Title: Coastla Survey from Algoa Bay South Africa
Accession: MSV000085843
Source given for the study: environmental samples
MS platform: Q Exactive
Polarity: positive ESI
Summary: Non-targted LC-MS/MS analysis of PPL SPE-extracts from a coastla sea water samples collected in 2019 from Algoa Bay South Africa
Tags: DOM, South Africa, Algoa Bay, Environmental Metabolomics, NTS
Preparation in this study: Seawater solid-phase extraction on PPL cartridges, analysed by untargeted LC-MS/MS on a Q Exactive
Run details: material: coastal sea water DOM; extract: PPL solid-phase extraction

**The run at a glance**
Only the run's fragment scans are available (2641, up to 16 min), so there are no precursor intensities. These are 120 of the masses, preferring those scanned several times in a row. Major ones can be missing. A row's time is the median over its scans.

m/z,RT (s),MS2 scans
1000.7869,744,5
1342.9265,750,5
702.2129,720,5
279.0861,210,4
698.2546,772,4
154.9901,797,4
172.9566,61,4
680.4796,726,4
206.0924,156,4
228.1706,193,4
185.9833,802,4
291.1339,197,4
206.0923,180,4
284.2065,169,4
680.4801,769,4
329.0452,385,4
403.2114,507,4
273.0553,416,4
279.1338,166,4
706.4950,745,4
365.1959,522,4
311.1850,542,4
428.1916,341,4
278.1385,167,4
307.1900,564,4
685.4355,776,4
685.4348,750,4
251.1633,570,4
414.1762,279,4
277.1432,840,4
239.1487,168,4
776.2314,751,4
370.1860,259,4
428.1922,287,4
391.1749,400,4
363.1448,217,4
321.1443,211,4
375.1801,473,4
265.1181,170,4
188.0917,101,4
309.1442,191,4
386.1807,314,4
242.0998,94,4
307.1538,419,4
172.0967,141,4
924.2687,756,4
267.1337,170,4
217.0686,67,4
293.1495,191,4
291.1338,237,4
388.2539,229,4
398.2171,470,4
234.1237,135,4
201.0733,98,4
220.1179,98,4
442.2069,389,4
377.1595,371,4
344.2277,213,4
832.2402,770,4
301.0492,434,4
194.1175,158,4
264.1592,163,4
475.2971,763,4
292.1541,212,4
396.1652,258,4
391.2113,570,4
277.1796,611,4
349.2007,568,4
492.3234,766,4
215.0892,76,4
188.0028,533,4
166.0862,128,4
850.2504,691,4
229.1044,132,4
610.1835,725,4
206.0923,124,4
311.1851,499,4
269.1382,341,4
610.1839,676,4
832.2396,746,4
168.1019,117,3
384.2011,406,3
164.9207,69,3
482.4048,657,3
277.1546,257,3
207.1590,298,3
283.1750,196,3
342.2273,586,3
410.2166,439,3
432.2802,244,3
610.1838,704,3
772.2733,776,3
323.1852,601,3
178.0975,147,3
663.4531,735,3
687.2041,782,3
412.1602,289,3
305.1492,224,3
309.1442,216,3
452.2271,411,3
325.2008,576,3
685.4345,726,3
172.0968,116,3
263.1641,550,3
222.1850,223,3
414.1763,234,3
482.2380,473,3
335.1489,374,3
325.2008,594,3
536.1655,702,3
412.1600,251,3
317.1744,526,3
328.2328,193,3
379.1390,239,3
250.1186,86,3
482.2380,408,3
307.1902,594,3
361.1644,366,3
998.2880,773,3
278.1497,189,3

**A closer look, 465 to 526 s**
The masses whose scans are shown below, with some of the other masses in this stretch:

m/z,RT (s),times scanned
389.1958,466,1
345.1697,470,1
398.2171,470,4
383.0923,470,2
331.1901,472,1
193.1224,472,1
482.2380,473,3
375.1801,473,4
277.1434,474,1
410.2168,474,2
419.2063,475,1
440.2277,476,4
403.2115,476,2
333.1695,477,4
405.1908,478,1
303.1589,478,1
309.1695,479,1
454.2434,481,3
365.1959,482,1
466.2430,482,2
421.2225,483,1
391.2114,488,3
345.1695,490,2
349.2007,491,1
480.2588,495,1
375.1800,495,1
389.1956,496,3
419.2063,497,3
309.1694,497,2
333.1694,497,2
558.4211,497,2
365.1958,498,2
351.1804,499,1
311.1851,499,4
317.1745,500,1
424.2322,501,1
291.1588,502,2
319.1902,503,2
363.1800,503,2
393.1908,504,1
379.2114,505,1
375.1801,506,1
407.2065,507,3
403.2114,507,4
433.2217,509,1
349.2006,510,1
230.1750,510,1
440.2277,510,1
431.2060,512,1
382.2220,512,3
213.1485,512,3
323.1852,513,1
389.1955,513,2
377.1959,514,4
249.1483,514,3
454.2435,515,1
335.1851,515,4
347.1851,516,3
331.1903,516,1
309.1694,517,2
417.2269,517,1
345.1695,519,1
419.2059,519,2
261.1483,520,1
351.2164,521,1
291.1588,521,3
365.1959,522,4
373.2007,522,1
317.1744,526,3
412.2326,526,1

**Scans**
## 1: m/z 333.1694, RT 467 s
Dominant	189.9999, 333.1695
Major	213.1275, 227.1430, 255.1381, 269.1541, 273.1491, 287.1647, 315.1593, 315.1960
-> Assigned product ions: 315.1593 C19H23O4+, 287.1647 C18H23O3+, 273.1491 C17H21O3+, 255.1381 C17H19O2+. The ion is C19H25O5+. (p = 1.00)

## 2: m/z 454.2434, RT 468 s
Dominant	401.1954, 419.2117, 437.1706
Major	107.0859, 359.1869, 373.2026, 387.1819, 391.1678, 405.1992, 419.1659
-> C23H36NO8+; most likely C23H32O8 as [M+NH4]+. No structure assigned. (p = 0.95)

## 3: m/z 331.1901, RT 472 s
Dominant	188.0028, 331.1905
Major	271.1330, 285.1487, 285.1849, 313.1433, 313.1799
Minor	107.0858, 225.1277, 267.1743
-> The ion is C20H27O4+. (p = 1.00)

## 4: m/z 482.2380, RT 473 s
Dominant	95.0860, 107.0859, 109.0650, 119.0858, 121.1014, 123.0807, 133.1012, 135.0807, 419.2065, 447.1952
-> Assigned product ions: 419.2065 C23H31O7+, 119.0858 C9H11+, 109.0650 C7H9O+, 107.0859 C8H11+, 95.0860 C7H11+. The ion is C24H36NO9+. (p = 1.00)

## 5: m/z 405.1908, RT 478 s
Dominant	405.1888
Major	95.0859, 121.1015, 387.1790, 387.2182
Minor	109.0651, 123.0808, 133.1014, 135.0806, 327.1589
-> Assigned product ions: 327.1589 C20H23O4+, 109.0651 C7H9O+, 95.0859 C7H11+. The ion is C22H29O7+. (p = 0.99)

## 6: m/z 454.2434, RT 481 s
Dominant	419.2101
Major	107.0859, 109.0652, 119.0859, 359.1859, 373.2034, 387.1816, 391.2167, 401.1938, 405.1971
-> Fragment formulas: 387.1816 C22H27O6+, 359.1859 C21H27O5+, 119.0859 C9H11+, 109.0652 C7H9O+, 107.0859 C8H11+. C23H36NO8+; most likely C23H32O8 as [M+NH4]+. No structure assigned. (p = 0.95)

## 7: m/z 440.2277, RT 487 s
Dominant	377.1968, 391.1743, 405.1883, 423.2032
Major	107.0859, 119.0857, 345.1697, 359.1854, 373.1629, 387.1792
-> C22H34NO8+; most likely C22H30O8 as [M+NH4]+. No structure assigned. (p = 0.96)

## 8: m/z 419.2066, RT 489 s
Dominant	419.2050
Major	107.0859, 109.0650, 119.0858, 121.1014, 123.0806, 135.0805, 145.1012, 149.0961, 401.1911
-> Fragments: 109.0650 C7H9O+, 107.0859 C8H11+. Ion formula probably C23H31O7+. (p = 0.79)

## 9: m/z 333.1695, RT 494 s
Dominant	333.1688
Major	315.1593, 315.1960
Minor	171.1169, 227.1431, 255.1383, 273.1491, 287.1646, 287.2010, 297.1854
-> The ion is C19H25O5+. (p = 1.00)

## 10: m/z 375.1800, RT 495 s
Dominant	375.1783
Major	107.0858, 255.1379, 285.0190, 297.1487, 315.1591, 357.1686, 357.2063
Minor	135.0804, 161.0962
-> Peaks explained: 315.1591 C19H23O4+, 297.1487 C19H21O3+, 107.0858 C8H11+. The ion is C21H27O6+. (p = 1.00)

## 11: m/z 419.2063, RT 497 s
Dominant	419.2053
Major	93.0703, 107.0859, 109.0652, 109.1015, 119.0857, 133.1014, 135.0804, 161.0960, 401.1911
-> Fragments: 119.0857 C9H11+, 109.0652 C7H9O+, 107.0859 C8H11+, 93.0703 C7H9+. The ion is C23H31O7+. (p = 0.99)

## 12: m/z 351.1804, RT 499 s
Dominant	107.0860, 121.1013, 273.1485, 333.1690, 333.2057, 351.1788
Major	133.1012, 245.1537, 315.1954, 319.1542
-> C19H27O6+; most likely C19H26O6 as [M+H]+. No structure assigned. (p = 0.88)

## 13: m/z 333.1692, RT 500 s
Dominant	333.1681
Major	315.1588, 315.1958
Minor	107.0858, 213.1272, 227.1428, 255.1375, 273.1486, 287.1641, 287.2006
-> Assigned ions: 315.1588 C19H23O4+, 287.1641 C18H23O3+, 273.1486 C17H21O3+, 255.1375 C17H19O2+. The ion is C19H25O5+. (p = 1.00)

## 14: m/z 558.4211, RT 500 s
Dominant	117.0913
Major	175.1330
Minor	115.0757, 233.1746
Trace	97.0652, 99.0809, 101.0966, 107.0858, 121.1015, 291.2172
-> [M+NH4]+ of C27H56O10; best candidate, uncertain: PPG (9), CC(O)COC(C)COC(C)COC(C)COC(C)COC(C)COC(C)COC(C)COC(C)CO. (p = 0.65).
Chance of each structure for C27H56O10 [M+NH4]+: PPG (9), CC(O)COC(C)COC(C)COC(C)COC(C)COC(C)COC(C)COC(C)COC(C)CO: 0.65 | other: 0.35

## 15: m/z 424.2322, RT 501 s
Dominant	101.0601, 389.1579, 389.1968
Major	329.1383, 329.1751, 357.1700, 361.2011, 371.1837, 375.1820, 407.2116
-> C22H34NO7+; most likely C22H30O7 as [M+NH4]+. No structure assigned. (p = 0.96)

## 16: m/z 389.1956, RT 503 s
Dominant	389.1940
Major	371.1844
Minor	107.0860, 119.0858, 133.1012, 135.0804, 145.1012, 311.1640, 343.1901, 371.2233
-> Fragment formulas: 371.1844 C22H27O5+, 311.1640 C20H23O3+, 119.0858 C9H11+. C22H29O6+; most likely C22H28O6 as [M+H]+. No structure assigned. (p = 0.77)

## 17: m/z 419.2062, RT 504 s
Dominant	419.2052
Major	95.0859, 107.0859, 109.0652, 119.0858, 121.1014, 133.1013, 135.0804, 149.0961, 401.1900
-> Assigned product ions: 119.0858 C9H11+, 109.0652 C7H9O+, 107.0859 C8H11+, 95.0859 C7H11+. C23H31O7+; most likely C23H30O7 as [M+H]+. No structure assigned. (p = 0.84)

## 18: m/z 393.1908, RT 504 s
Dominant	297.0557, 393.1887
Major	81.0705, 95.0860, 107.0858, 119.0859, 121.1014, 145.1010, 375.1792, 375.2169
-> Fragments: 119.0859 C9H11+, 107.0858 C8H11+, 81.0705 C6H9+. The ion is C21H29O7+. (p = 0.99)

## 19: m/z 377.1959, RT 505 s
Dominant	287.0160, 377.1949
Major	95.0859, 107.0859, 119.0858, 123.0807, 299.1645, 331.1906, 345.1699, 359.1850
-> Peaks explained: 359.1850 C21H27O5+, 299.1645 C19H23O3+. C21H29O6+; most likely C21H28O6 as [M+H]+. No structure assigned. (p = 0.85)

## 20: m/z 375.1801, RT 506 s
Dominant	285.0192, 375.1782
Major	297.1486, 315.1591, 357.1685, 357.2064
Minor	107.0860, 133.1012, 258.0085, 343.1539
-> Peaks explained: 343.1539 C20H23O5+, 315.1591 C19H23O4+, 297.1486 C19H21O3+, 107.0860 C8H11+. The ion is C21H27O6+. (p = 1.00)

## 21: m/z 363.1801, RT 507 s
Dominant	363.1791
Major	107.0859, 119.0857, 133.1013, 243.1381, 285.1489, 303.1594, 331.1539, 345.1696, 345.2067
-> C20H27O6+; most likely C20H26O6 as [M+H]+. No structure assigned. (p = 0.86)

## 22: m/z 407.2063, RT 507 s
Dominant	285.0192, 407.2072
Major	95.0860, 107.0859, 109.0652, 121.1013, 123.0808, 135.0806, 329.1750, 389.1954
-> C22H31O7+; most likely C22H30O7 as [M+H]+. No structure assigned. (p = 0.87)

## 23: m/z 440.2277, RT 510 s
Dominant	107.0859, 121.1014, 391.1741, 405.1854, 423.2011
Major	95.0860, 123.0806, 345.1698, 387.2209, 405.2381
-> C22H34NO8+; most likely C22H30O8 as [M+NH4]+. No structure assigned. (p = 0.93)

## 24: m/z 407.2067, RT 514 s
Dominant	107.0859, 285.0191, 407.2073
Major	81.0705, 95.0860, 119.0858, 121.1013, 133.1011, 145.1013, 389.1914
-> C22H31O7+; most likely C22H30O7 as [M+H]+. No structure assigned. (p = 0.87) Class: Prenol lipids.

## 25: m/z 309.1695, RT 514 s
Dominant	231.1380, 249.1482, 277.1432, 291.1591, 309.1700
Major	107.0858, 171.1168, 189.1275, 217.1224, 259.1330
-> The ion is C17H25O5+. (p = 1.00)

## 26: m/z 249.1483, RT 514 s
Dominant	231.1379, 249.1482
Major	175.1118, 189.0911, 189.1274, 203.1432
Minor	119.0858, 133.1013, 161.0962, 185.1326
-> The ion is C15H21O3+. (p = 1.00)

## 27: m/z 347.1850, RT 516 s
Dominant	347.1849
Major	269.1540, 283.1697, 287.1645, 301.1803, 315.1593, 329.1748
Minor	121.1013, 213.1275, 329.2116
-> The ion is C20H27O5+. (p = 1.00)

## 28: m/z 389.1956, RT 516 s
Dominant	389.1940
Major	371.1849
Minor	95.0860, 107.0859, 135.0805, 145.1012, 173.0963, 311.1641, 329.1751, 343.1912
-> The ion is C22H29O6+. (p = 1.00)

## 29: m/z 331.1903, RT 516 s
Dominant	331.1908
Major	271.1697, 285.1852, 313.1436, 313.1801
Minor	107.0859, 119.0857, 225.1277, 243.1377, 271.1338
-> The ion is C20H27O4+. (p = 1.00)

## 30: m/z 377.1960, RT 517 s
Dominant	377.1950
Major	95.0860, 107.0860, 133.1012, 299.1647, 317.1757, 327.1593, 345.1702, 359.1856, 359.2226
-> The ion is C21H29O6+. (p = 1.00)

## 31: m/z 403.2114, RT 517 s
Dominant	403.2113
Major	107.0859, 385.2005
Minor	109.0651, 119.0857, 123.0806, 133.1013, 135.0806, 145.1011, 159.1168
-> Peaks explained: 385.2005 C23H29O5+, 119.0857 C9H11+, 109.0651 C7H9O+, 107.0859 C8H11+. The ion is C23H31O6+. (p = 1.00)

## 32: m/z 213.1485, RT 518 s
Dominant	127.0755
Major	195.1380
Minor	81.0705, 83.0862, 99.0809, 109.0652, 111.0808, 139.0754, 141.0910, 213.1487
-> The ion is C12H21O3+. (p = 1.00)

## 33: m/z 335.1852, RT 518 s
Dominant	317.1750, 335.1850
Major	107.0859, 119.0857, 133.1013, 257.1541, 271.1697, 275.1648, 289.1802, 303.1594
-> The ion is C19H27O5+. (p = 1.00)

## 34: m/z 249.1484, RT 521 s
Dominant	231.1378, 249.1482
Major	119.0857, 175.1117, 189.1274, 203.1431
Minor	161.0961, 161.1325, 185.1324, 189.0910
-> Fragments: 231.1378 C15H19O2+, 203.1431 C14H19O+, 189.1274 C13H17O+, 185.1324 C14H17+, 175.1117 C12H15O+, 119.0857 C9H11+. The ion is C15H21O3+. (p = 1.00)

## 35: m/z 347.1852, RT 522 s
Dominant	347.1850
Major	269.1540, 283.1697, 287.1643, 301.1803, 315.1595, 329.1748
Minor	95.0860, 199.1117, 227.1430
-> Peaks explained: 329.1748 C20H25O4+, 301.1803 C19H25O3+, 287.1643 C18H23O3+, 269.1540 C18H21O2+. The ion is C20H27O5+. (p = 1.00)

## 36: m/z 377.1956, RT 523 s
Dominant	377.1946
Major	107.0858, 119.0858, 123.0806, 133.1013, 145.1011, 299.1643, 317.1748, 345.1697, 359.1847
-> Assigned product ions: 359.1847 C21H27O5+, 345.1697 C20H25O5+, 299.1643 C19H23O3+. The ion is C21H29O6+. (p = 1.00) Class: Prenol lipids.

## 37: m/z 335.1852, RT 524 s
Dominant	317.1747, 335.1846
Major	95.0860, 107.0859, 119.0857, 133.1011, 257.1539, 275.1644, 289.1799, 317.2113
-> The ion is C19H27O5+. (p = 1.00)

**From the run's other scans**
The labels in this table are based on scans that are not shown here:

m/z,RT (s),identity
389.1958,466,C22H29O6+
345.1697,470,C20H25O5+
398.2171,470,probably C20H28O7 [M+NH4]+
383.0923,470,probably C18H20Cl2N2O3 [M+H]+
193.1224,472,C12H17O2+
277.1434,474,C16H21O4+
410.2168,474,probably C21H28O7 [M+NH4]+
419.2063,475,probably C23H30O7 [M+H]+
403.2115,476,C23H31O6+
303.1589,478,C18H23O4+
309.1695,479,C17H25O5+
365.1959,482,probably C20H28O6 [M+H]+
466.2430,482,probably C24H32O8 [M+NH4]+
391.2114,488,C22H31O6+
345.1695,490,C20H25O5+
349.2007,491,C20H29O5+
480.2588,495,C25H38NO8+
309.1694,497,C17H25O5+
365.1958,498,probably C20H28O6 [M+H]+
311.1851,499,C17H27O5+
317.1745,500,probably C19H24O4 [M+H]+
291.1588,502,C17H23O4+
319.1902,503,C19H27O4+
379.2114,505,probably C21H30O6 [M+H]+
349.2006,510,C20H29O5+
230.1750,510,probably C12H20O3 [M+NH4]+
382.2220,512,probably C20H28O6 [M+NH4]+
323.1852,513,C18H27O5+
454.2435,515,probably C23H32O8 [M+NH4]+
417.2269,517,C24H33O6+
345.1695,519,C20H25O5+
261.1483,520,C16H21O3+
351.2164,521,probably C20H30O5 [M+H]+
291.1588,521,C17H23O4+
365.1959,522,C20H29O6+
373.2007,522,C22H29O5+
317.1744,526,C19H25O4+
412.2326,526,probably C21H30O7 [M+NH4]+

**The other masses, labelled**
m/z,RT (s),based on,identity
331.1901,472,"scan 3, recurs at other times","C20H27O4+ (perhaps background, or a peak's tail)"
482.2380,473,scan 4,C24H36NO9+
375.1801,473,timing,probably [M+H-H2O]+ of the molecule that gives 410.2168 (C21H28O7)
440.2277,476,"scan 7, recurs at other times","probably C22H30O8 [M+NH4]+ (perhaps background, or a peak's tail)"
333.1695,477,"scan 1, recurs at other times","C19H25O5+ (perhaps background, or a peak's tail)"
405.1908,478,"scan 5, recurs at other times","C22H29O7+ (perhaps background, or a peak's tail)"
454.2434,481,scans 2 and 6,probably C23H32O8 [M+NH4]+
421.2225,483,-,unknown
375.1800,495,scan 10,C21H27O6+
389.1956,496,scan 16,probably C22H28O6 [M+H]+
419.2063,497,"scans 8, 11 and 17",probably C23H30O7 [M+H]+
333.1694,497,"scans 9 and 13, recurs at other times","C19H25O5+ (perhaps background, or a peak's tail)"
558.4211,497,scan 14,"tentatively PPG (9), C27H56O10 [M+NH4]+, usually a lab contaminant"
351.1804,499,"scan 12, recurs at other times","probably C19H26O6 [M+H]+ (perhaps background, or a peak's tail)"
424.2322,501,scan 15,probably C22H30O7 [M+NH4]+
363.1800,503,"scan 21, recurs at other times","probably C20H26O6 [M+H]+ (perhaps background, or a peak's tail)"
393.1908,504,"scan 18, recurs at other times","C21H29O7+ (perhaps background, or a peak's tail)"
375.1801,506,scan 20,C21H27O6+
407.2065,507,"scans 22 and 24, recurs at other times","probably C22H30O7 [M+H]+ (perhaps background, or a peak's tail)"
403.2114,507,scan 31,C23H31O6+
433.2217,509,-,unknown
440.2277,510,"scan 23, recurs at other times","probably C22H30O8 [M+NH4]+ (perhaps background, or a peak's tail)"
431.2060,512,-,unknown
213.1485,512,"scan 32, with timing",probably [M+H]+ of the molecule that gives 230.1750 (C12H20O3)
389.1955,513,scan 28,C22H29O6+
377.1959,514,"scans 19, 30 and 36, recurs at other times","probably C21H28O6 [M+H]+ (perhaps background, or a peak's tail)"
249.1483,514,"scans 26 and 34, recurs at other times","C15H21O3+ (perhaps background, or a peak's tail)"
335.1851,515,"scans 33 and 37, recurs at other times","C19H27O5+ (perhaps background, or a peak's tail)"
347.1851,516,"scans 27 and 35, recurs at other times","C20H27O5+ (perhaps background, or a peak's tail)"
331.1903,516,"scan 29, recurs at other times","C20H27O4+ (perhaps background, or a peak's tail)"
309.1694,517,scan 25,C17H25O5+
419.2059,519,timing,probably [M+H-H2O]+ of the molecule that gives 454.2435 (C23H32O8)

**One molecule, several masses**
- At 474 s, 2 masses probably come from one molecule, C21H28O7: 410.2168 [M+NH4]+ and 375.1801 [M+H-H2O]+.
- At 510 s, 2 masses probably come from one molecule, C12H20O3: 230.1750 [M+NH4]+ and 213.1485 [M+H]+.
- At 515 s, 2 masses probably come from one molecule, C23H32O8: 454.2435 [M+NH4]+ and 419.2059 [M+H-H2O]+.